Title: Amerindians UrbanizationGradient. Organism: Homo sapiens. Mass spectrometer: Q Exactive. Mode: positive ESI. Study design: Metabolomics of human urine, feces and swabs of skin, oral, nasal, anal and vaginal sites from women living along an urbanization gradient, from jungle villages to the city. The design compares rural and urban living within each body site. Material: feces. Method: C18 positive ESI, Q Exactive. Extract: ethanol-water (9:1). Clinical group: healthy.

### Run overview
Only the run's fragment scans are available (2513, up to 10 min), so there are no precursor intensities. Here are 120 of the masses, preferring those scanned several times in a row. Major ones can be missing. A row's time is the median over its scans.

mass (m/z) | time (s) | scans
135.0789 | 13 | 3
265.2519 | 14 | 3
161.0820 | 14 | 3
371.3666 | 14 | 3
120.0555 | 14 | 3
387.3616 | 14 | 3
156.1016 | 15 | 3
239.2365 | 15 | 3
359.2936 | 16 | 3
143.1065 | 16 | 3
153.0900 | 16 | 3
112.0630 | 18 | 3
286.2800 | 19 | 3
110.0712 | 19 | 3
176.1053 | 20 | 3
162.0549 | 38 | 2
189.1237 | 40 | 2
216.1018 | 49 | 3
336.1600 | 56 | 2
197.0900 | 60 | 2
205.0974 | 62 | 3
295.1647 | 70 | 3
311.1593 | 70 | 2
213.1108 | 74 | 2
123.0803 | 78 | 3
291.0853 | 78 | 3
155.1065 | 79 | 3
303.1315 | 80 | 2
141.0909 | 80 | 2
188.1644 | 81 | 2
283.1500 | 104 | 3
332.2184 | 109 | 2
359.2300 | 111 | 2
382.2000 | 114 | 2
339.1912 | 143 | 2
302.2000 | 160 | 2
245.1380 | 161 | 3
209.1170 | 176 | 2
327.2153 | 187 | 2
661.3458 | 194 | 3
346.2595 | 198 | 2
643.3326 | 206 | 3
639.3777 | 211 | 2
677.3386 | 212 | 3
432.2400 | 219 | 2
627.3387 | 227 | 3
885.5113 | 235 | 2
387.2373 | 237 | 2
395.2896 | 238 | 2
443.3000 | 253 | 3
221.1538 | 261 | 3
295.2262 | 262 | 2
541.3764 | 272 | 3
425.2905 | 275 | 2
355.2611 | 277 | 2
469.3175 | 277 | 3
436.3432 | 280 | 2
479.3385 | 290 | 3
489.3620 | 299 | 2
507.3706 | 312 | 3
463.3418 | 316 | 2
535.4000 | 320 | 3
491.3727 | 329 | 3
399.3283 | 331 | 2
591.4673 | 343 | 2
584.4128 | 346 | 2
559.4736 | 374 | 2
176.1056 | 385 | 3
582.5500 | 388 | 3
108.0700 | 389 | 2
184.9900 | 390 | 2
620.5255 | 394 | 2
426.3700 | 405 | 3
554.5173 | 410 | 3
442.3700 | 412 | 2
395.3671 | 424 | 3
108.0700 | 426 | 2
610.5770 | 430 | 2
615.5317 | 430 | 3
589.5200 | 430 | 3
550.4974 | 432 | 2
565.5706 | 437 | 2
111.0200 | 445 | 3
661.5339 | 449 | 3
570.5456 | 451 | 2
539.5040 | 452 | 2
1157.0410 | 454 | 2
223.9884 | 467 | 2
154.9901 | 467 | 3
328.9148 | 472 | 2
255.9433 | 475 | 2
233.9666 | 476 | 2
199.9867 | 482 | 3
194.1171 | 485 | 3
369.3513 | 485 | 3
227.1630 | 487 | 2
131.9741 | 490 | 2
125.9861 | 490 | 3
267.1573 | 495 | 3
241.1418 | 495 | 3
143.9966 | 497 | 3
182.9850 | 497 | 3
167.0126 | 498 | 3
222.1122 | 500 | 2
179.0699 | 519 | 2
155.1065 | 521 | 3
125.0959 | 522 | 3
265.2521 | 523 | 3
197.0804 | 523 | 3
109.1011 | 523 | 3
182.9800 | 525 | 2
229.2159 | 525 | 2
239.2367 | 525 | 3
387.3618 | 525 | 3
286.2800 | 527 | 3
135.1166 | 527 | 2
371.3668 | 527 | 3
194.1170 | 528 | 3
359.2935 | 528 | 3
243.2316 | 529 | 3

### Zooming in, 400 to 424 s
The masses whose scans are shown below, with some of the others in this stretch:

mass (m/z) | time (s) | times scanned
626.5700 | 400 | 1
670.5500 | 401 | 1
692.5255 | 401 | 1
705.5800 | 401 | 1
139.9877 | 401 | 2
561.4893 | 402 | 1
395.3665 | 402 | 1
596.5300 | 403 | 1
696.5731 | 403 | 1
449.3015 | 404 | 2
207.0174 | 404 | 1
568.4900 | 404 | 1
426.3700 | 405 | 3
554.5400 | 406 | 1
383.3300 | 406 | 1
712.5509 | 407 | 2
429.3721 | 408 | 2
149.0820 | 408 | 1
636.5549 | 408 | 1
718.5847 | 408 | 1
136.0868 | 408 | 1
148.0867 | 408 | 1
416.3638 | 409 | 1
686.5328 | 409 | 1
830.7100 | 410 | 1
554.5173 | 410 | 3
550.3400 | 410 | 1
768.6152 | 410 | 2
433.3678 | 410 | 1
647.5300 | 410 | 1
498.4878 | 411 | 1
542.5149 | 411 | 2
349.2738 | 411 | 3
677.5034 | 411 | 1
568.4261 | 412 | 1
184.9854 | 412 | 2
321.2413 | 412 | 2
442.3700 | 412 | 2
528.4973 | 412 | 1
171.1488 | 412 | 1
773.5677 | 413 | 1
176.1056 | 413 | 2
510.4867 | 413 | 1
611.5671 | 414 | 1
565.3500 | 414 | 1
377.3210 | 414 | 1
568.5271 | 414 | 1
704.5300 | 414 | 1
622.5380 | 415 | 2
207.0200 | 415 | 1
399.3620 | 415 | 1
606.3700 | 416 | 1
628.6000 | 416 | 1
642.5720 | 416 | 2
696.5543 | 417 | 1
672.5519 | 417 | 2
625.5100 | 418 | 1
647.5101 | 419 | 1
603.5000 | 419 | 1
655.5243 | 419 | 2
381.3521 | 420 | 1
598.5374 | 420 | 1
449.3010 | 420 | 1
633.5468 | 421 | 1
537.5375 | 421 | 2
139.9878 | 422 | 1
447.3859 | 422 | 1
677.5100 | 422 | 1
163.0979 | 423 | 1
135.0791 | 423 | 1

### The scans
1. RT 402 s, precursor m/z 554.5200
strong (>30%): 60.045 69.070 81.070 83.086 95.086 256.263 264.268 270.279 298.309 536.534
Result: By mass alone: 95.086 C7H11+, 83.086 C6H11+, 81.070 C6H9+, 69.070 C5H9+, 60.045 C2H6NO+.

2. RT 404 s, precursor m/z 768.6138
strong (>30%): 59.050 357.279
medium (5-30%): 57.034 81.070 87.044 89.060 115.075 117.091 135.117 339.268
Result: Tentative composition C48H82NO6+. Another ion of the same compound would help confirm this. Estimated probability 0.67.
Assigned peaks:
  57.034: C3H5O+
  59.050: C3H7O+
  81.070: C6H9+
  87.044: C4H7O2+
  115.075: C6H11O2+
  117.091: C6H13O2+
  339.268: C24H35O+
  357.279: C24H37O2+

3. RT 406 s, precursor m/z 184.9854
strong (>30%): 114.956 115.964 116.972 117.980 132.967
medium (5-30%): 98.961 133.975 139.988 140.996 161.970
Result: Likely inorganic or metal-containing ion. Estimated probability 0.80.

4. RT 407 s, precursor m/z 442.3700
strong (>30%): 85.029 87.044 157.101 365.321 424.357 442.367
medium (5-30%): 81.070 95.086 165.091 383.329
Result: The ion is C29H48NO2+. Estimated probability 0.92.
Assigned peaks:
  81.070: C6H9+
  85.029: C4H5O2+
  87.044: C4H7O2+
  95.086: C7H11+
  157.101: C12H13+
  165.091: C10H13O2+
  365.321: C27H41+ loss of C2H7NO2
  383.329: C27H43O+ loss of C2H5NO
  424.357: C29H46NO+ loss of H2O
  442.367: C29H48NO2+ precursor

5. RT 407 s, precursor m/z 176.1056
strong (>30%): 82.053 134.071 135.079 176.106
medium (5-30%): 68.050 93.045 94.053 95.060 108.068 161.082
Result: By mass alone: 68.050 C4H6N+.

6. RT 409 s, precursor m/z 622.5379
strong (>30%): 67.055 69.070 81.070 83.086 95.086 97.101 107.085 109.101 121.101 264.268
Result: The ion is C38H72NO5+. Estimated probability 0.92.
Assigned peaks:
  67.055: C5H7+
  69.070: C5H9+
  81.070: C6H9+
  83.086: C6H11+
  95.086: C7H11+
  97.101: C7H13+
  107.085: C8H11+
  109.101: C8H13+
  264.268: C18H34N+

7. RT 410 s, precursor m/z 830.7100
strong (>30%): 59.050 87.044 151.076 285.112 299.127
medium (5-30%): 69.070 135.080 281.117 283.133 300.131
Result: By mass alone: 87.044 C4H7O2+, 69.070 C5H9+, 59.050 C3H7O+.

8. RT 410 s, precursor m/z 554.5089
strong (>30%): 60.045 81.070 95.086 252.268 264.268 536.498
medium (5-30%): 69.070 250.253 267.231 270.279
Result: Tentative composition C34H68NO4+. This scan alone may not settle the call. Estimated probability 0.74.
Assigned peaks:
  60.045: C2H6NO+
  69.070: C5H9+
  81.070: C6H9+
  95.086: C7H11+
  250.253: C17H32N+
  252.268: C17H34N+
  264.268: C18H34N+
  267.231: C17H31O2+
  270.279: C17H36NO+

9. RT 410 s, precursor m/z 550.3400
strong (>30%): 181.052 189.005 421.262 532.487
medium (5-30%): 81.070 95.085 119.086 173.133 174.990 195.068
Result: By mass alone: 173.133 C13H17+, 119.086 C9H11+, 95.085 C7H11+, 81.070 C6H9+.

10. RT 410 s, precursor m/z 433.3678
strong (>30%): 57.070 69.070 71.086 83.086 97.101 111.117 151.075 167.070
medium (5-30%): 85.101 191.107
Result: The ion is C28H49O3+. This scan alone may not settle the call. Estimated probability 0.93.
Assigned peaks:
  57.070: C4H9+
  69.070: C5H9+
  71.086: C5H11+
  83.086: C6H11+
  85.101: C6H13+
  97.101: C7H13+
  111.117: C8H15+
  151.075: C9H11O2+
  167.070: C9H11O3+
  191.107: C12H15O2+
Ranked candidates for C28H48O3 [M+H]+:
  Cc1c(C)c2c(c(O)c1O)CCC(C)(CCCC(C)CCCC(C)CCCC(C)C)O2 (0.19)
  CC1=C(C)C2(O)OC(C)(CCCC(C)CCCC(C)CCCC(C)C)CCC2=CC1=O (0.10)
  Cc1cc(O)c(CO)c2c1OC(C)(CCCC(C)CCCC(C)CCCC(C)C)CC2 (0.08)
  beta-Tocopheryl quinone, CC1=CC(=O)C(C)=C(CCC(C)(O)CCCC(C)CCCC(C)CCCC(C)C)C1=O (0.03)
  something else (0.60)

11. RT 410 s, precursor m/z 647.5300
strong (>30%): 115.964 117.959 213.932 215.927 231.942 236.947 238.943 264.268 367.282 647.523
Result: Unknown.

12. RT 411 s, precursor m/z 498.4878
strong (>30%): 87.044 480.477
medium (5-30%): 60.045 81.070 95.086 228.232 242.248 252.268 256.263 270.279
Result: Ion C31H64NO3+, likely [M+H]+ of C31H63NO3; structure open. Estimated probability 1.00.
Assigned peaks:
  60.045: C2H6NO+
  81.070: C6H9+
  87.044: C4H7O2+
  95.086: C7H11+
  228.232: C14H30NO+
  242.248: C15H32NO+
  252.268: C17H34N+
  256.263: C16H34NO+
  270.279: C17H36NO+
  480.477: C31H62NO2+ loss of H2O

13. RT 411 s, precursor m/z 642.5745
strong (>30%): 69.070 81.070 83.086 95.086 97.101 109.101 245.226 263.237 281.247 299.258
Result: By mass alone: 109.101 C8H13+, 97.101 C7H13+, 95.086 C7H11+, 83.086 C6H11+, 81.070 C6H9+, 69.070 C5H9+. Ranked ion formulas (unconfirmed): C37H76N3O5+, score 0.11.

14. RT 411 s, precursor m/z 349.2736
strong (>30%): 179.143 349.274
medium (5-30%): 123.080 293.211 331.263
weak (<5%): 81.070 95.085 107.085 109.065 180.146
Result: Ion C22H37O3+, likely [M+H]+ of C22H36O3; structure open. Estimated probability 0.80.
Assigned peaks:
  81.070: C6H9+
  95.085: C7H11+
  107.085: C8H11+
  109.065: C7H9O+
  123.080: C8H11O+
  179.143: C12H19O+
  293.211: C18H29O3+ loss of C4H8
  331.263: C22H35O2+ loss of H2O
  349.274: C22H37O3+ precursor
Ranked candidates for C22H36O3 [M+H]+:
  12,15-Epoxy-13,14-dimethyleicosa-10,12,14-trienoic acid, CCCCCc1oc(C=CCCCCCCCCC(=O)O)c(C)c1C (0.38)
  something else (0.62)

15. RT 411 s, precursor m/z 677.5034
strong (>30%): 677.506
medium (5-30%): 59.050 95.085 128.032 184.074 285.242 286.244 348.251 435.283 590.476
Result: By mass alone: 95.085 C7H11+, 59.050 C3H7O+.

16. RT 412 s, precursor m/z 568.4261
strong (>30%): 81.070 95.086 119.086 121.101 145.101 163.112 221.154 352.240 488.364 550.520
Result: By mass alone: 145.101 C11H13+, 119.086 C9H11+, 95.086 C7H11+, 81.070 C6H9+.

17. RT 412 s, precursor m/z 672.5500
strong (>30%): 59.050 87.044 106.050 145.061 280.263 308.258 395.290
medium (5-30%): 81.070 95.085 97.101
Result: Ion C37H74N3O7+, likely [M+NH4]+ of C37H70N2O7; structure open. Estimated probability 0.99.
Assigned peaks:
  59.050: C3H7O+
  81.070: C6H9+
  87.044: C4H7O2+
  95.085: C7H11+
  97.101: C7H13+
  106.050: C3H8NO3+
  145.061: C5H9N2O3+
  280.263: C18H34NO+
  308.258: C19H34NO2+
Ranked candidates for C37H70N2O7 [M+NH4]+:
  CC(C)CCCCCCCCCCCC(=O)OC(CCCCCCCCCCCC(C)C)CC(=O)NCC(=O)NC(CO)C(=O)O (0.28)
  something else (0.72)

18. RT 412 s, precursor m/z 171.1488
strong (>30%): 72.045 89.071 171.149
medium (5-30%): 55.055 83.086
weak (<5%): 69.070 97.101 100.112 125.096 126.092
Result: Ion C9H19N2O+, likely [M+H]+ of C9H18N2O; structure open. Estimated probability 0.89.
Assigned peaks:
  55.055: C4H7+
  72.045: C3H6NO+ loss of C6H13N
  83.086: C6H11+ loss of C3H8N2O
  89.071: C3H9N2O+ loss of C6H10
  97.101: C7H13+ loss of C2H6N2O
  171.149: C9H19N2O+ precursor
Ranked candidates for C9H18N2O [M+H]+:
  3-Cyclohexyl-1,1-dimethylurea, CN(C)C(=O)NC1CCCCC1 (0.28)
  something else (0.72)

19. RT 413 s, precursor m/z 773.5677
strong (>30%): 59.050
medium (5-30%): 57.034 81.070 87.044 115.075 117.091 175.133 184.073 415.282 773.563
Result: Tentatively CC(CCC(=O)O)C1CCC2C3CCC4CC(OC(=O)CCC(C)C5CCC6C7C(O)CC8CC(O)CCC8(C)C7CCC56C)CCC4(C)C3CCC12C or a related isomer (C48H78O6, [M+Na]+). Another ion of the same compound would help confirm this. Estimated probability 0.51.
Assigned peaks:
  57.034: C3H5O+
  59.050: C3H7O+
  81.070: C6H9+
  87.044: C4H7O2+
  115.075: C6H11O2+
  117.091: C6H13O2+
  175.133: C9H19O3+
  773.563: C48H78NaO6+ precursor

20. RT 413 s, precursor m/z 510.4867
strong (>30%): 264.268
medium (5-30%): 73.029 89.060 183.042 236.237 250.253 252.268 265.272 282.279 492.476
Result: Fragments are those of a ceramide. Mass fits Cer 18:1;O2/14:0, C32H63NO3, as [M+H]+.
Assigned peaks:
  73.029: C3H5O2+
  236.237: C16H30N+
  250.253: C17H32N+
  252.268: C17H34N+
  264.268: C18H34N+
  282.279: C18H36NO+
  492.476: C32H62NO2+ loss of H2O

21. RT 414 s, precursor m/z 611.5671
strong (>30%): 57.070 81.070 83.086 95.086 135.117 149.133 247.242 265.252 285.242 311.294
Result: By mass alone: 149.133 C11H17+, 95.086 C7H11+, 83.086 C6H11+, 81.070 C6H9+, 57.070 C4H9+. Ranked ion formulas (unconfirmed): C37H75N2O4+, score 0.22.

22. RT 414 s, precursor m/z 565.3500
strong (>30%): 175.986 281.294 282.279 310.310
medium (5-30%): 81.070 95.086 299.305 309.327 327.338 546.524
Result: By mass alone: 95.086 C7H11+, 81.070 C6H9+. Ranked ion formulas (unconfirmed): C27H53N2O8S+, score 0.16.

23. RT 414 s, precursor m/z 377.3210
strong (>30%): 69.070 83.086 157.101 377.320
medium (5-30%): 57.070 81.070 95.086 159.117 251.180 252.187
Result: The ion is C28H41+. Estimated probability 1.00.
Assigned peaks:
  57.070: C4H9+
  69.070: C5H9+
  81.070: C6H9+
  83.086: C6H11+
  95.086: C7H11+
  157.101: C12H13+
  159.117: C12H15+
  251.180: C19H23+
  252.187: C19H24+•
  377.320: C28H41+ precursor

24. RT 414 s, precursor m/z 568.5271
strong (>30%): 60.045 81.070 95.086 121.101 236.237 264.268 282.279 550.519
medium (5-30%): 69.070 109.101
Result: Level 4: C35H69NO4 | [M+H]+.
Assigned peaks:
  60.045: C2H6NO+
  69.070: C5H9+
  81.070: C6H9+
  95.086: C7H11+
  109.101: C8H13+
  236.237: C16H30N+
  264.268: C18H34N+
  282.279: C18H36NO+
  550.519: C35H68NO3+ loss of H2O

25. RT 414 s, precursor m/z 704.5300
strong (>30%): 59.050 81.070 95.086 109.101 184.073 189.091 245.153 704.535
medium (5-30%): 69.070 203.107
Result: By mass alone: 109.101 C8H13+, 95.086 C7H11+, 81.070 C6H9+, 69.070 C5H9+, 59.050 C3H7O+.

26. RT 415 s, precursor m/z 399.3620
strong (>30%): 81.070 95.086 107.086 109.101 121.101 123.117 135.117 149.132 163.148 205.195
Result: Ion C28H47O+, likely [M+H]+ of C28H46O; structure open. Estimated probability 0.78.
Assigned peaks:
  81.070: C6H9+
  95.086: C7H11+
  107.086: C8H11+
  109.101: C8H13+
  123.117: C9H15+
  149.132: C11H17+
  163.148: C12H19+
  205.195: C15H25+

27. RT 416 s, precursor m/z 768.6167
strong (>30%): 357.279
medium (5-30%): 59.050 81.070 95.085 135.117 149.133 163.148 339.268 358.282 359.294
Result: Comes out with scan 19, and together they fit one molecule, C48H78O6, as [M+Na]+ there and [M+NH4]+ here. Tentatively CC(CCC(=O)O)C1CCC2C3CCC4CC(OC(=O)CCC(C)C5CCC6C7C(O)CC8CC(O)CCC8(C)C7CCC56C)CCC4(C)C3CCC12C or a related isomer (C48H78O6, [M+NH4]+). Estimated probability 0.52.
Assigned peaks:
  59.050: C3H7O+
  81.070: C6H9+
  95.085: C7H11+
  149.133: C11H17+
  163.148: C12H19+
  339.268: C24H35O+
  357.279: C24H37O2+
  359.294: C24H39O2+
Ranked candidates for C48H78O6 [M+NH4]+:
  CC(CCC(=O)O)C1CCC2C3CCC4CC(OC(=O)CCC(C)C5CCC6C7C(O)CC8CC(O)CCC8(C)C7CCC56C)CCC4(C)C3CCC12C (0.06)
  CC(CCC(=O)O)C1CCC2C3CCC4CC(OC(=O)CCC(C)C5CCC6C7CC(O)C8CC(O)CCC8(C)C7CCC56C)CCC4(C)C3CCC12C (0.05)
  CC(CCC(=O)OC1CCC2(C)C(C1)CC(O)C1C2CCC2(C)C(C(C)CCC(=O)O)CCC12)C1CCC2C3C(O)CC4CCCCC4(C)C3CCC12C (0.04)
  something else (0.85)

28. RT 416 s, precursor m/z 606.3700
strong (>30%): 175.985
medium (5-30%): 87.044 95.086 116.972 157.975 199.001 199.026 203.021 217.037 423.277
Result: By mass alone: 95.086 C7H11+, 87.044 C4H7O2+.

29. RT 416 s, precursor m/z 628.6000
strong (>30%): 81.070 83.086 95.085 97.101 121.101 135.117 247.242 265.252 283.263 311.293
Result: Ranked ion formulas (unconfirmed): C42H78NO2+, score 0.67. If C42H78NO2+: fragment formulas: 311.293 C20H39O2+, 283.263 C18H35O2+, 265.252 C18H33O+, 247.242 C18H31+, 97.101 C7H13+, 95.085 C7H11+, 83.086 C6H11+, 81.070 C6H9+.

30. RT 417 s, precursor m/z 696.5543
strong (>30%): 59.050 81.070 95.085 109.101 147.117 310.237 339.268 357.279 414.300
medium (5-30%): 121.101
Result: Tentative composition C44H74NO5+. Estimated probability 0.58.
Assigned peaks:
  59.050: C3H7O+
  81.070: C6H9+
  95.085: C7H11+
  109.101: C8H13+
  147.117: C11H15+
  310.237: C18H32NO3+
  339.268: C24H35O+
  357.279: C24H37O2+
  414.300: C26H40NO3+

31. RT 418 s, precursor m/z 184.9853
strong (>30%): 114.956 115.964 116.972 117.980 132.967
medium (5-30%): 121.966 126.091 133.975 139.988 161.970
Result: Likely inorganic or metal-containing ion. Estimated probability 0.80.

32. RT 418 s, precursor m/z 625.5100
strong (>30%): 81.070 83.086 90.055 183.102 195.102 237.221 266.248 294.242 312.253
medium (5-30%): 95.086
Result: By mass alone: 95.086 C7H11+, 90.055 C3H8NO2+, 83.086 C6H11+, 81.070 C6H9+.

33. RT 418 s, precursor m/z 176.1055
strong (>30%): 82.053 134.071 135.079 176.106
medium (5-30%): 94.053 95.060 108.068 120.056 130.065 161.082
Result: By mass alone: 130.065 C9H8N+.

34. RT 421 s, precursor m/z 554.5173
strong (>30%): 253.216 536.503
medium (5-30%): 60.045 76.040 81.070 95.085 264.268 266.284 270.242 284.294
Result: Ranked ion formulas (unconfirmed): C34H68NO4+, score 0.88. The first would be C34H67NO4 as [M+H]+. If C34H68NO4+: assigned ions: 536.503 C34H66NO3+, 284.294 C18H38NO+, 270.242 C16H32NO2+, 266.284 C18H36N+, 264.268 C18H34N+, 253.216 C16H29O2+, 95.085 C7H11+, 81.070 C6H9+, 76.040 C2H6NO2+, 60.045 C2H6NO+.

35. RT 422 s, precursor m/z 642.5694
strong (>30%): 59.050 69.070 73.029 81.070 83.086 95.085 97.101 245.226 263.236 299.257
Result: By mass alone: 97.101 C7H13+, 95.085 C7H11+, 83.086 C6H11+, 81.070 C6H9+, 73.029 C3H5O2+, 69.070 C5H9+, 59.050 C3H7O+.

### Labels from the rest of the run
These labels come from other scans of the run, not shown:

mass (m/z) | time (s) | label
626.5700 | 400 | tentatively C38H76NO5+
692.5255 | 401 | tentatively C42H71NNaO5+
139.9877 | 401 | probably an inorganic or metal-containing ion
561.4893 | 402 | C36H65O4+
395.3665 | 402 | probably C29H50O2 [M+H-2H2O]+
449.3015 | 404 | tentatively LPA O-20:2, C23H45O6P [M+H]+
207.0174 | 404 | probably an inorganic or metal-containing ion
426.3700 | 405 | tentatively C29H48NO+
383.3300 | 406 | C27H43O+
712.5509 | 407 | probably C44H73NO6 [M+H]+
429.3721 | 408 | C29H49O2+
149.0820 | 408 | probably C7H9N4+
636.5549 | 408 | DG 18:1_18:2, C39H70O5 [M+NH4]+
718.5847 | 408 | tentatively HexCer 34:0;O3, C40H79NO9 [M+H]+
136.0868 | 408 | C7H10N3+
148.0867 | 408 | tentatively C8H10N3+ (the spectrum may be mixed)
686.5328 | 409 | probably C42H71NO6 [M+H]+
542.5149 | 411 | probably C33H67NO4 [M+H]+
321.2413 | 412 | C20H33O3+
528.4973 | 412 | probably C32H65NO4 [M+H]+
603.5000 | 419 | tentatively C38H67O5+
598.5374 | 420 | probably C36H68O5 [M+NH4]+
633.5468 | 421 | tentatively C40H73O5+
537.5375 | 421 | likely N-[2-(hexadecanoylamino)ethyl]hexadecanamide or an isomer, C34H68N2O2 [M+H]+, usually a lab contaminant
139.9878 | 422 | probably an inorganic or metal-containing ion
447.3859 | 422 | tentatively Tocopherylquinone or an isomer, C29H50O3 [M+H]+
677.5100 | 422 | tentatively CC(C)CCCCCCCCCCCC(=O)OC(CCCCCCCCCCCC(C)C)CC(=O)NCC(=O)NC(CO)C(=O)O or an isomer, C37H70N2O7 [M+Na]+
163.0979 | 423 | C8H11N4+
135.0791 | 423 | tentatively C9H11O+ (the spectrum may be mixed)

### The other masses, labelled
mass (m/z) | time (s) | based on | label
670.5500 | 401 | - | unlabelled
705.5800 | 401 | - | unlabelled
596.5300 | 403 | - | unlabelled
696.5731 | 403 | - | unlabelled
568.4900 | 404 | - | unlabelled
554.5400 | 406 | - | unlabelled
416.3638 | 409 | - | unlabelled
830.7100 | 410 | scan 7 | unlabelled
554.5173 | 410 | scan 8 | tentatively C34H68NO4+
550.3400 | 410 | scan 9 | unlabelled
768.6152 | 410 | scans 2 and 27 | tentatively CC(CCC(=O)O)C1CCC2C3CCC4CC(OC(=O)CCC(C)C5CCC6C7C(O)CC8CC(O)CCC8(C)C7CCC56C)CCC4(C)C3CCC12C or an isomer, C48H78O6 [M+NH4]+
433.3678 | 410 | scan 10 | probably C28H49O3+
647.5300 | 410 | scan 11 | unlabelled
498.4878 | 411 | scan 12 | probably C31H63NO3 [M+H]+
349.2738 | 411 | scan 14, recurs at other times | probably C22H36O3 [M+H]+ (perhaps background, or a peak's tail)
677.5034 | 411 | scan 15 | unlabelled
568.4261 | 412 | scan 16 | unlabelled
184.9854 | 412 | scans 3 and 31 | probably an inorganic or metal-containing ion
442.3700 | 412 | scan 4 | C29H48NO2+
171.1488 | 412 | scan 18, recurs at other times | probably C9H18N2O [M+H]+ (perhaps background, or a peak's tail)
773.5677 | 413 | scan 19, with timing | probably [M+Na]+ of the molecule that gives 768.6152 (C48H78O6)
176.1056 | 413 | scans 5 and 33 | unlabelled
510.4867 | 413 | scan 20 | Cer 18:1;O2/14:0, C32H63NO3 [M+H]+
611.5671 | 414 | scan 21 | unlabelled
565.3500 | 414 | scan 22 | unlabelled
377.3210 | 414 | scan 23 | C28H41+
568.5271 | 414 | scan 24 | probably C35H69NO4 [M+H]+
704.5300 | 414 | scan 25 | unlabelled
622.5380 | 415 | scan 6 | C38H72NO5+
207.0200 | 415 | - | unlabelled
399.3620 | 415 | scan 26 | probably C28H46O [M+H]+
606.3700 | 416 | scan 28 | unlabelled
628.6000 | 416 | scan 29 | unlabelled
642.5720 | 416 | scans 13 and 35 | unlabelled
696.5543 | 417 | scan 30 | tentatively C44H74NO5+
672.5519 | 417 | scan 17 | probably C37H70N2O7 [M+NH4]+
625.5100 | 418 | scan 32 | unlabelled
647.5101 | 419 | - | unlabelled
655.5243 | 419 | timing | probably [M+H]+ of the molecule that gives 677.5100 (C37H70N2O7)
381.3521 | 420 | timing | probably [M+H-H2O]+ of the molecule that gives 399.3620 (C28H46O)
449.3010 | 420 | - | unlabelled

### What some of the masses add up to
- At 410 s, 2 masses probably come from one molecule, tentatively CC(CCC(=O)O)C1CCC2C3CCC4CC(OC(=O)CCC(C)C5CCC6C7C(O)CC8CC(O)CCC8(C)C7CCC56C)CCC4(C)C3CCC12C or an isomer (C48H78O6): 768.6152 [M+NH4]+ and 773.5677 [M+Na]+.
- At 415 s, 2 masses probably come from one molecule, C28H46O: 399.3620 [M+H]+ and 381.3521 [M+H-H2O]+.
- At 422 s, 2 masses probably come from one molecule, tentatively CC(C)CCCCCCCCCCCC(=O)OC(CCCCCCCCCCCC(C)C)CC(=O)NCC(=O)NC(CO)C(=O)O or an isomer (C37H70N2O7): 677.5100 [M+Na]+ and 655.5243 [M+H]+.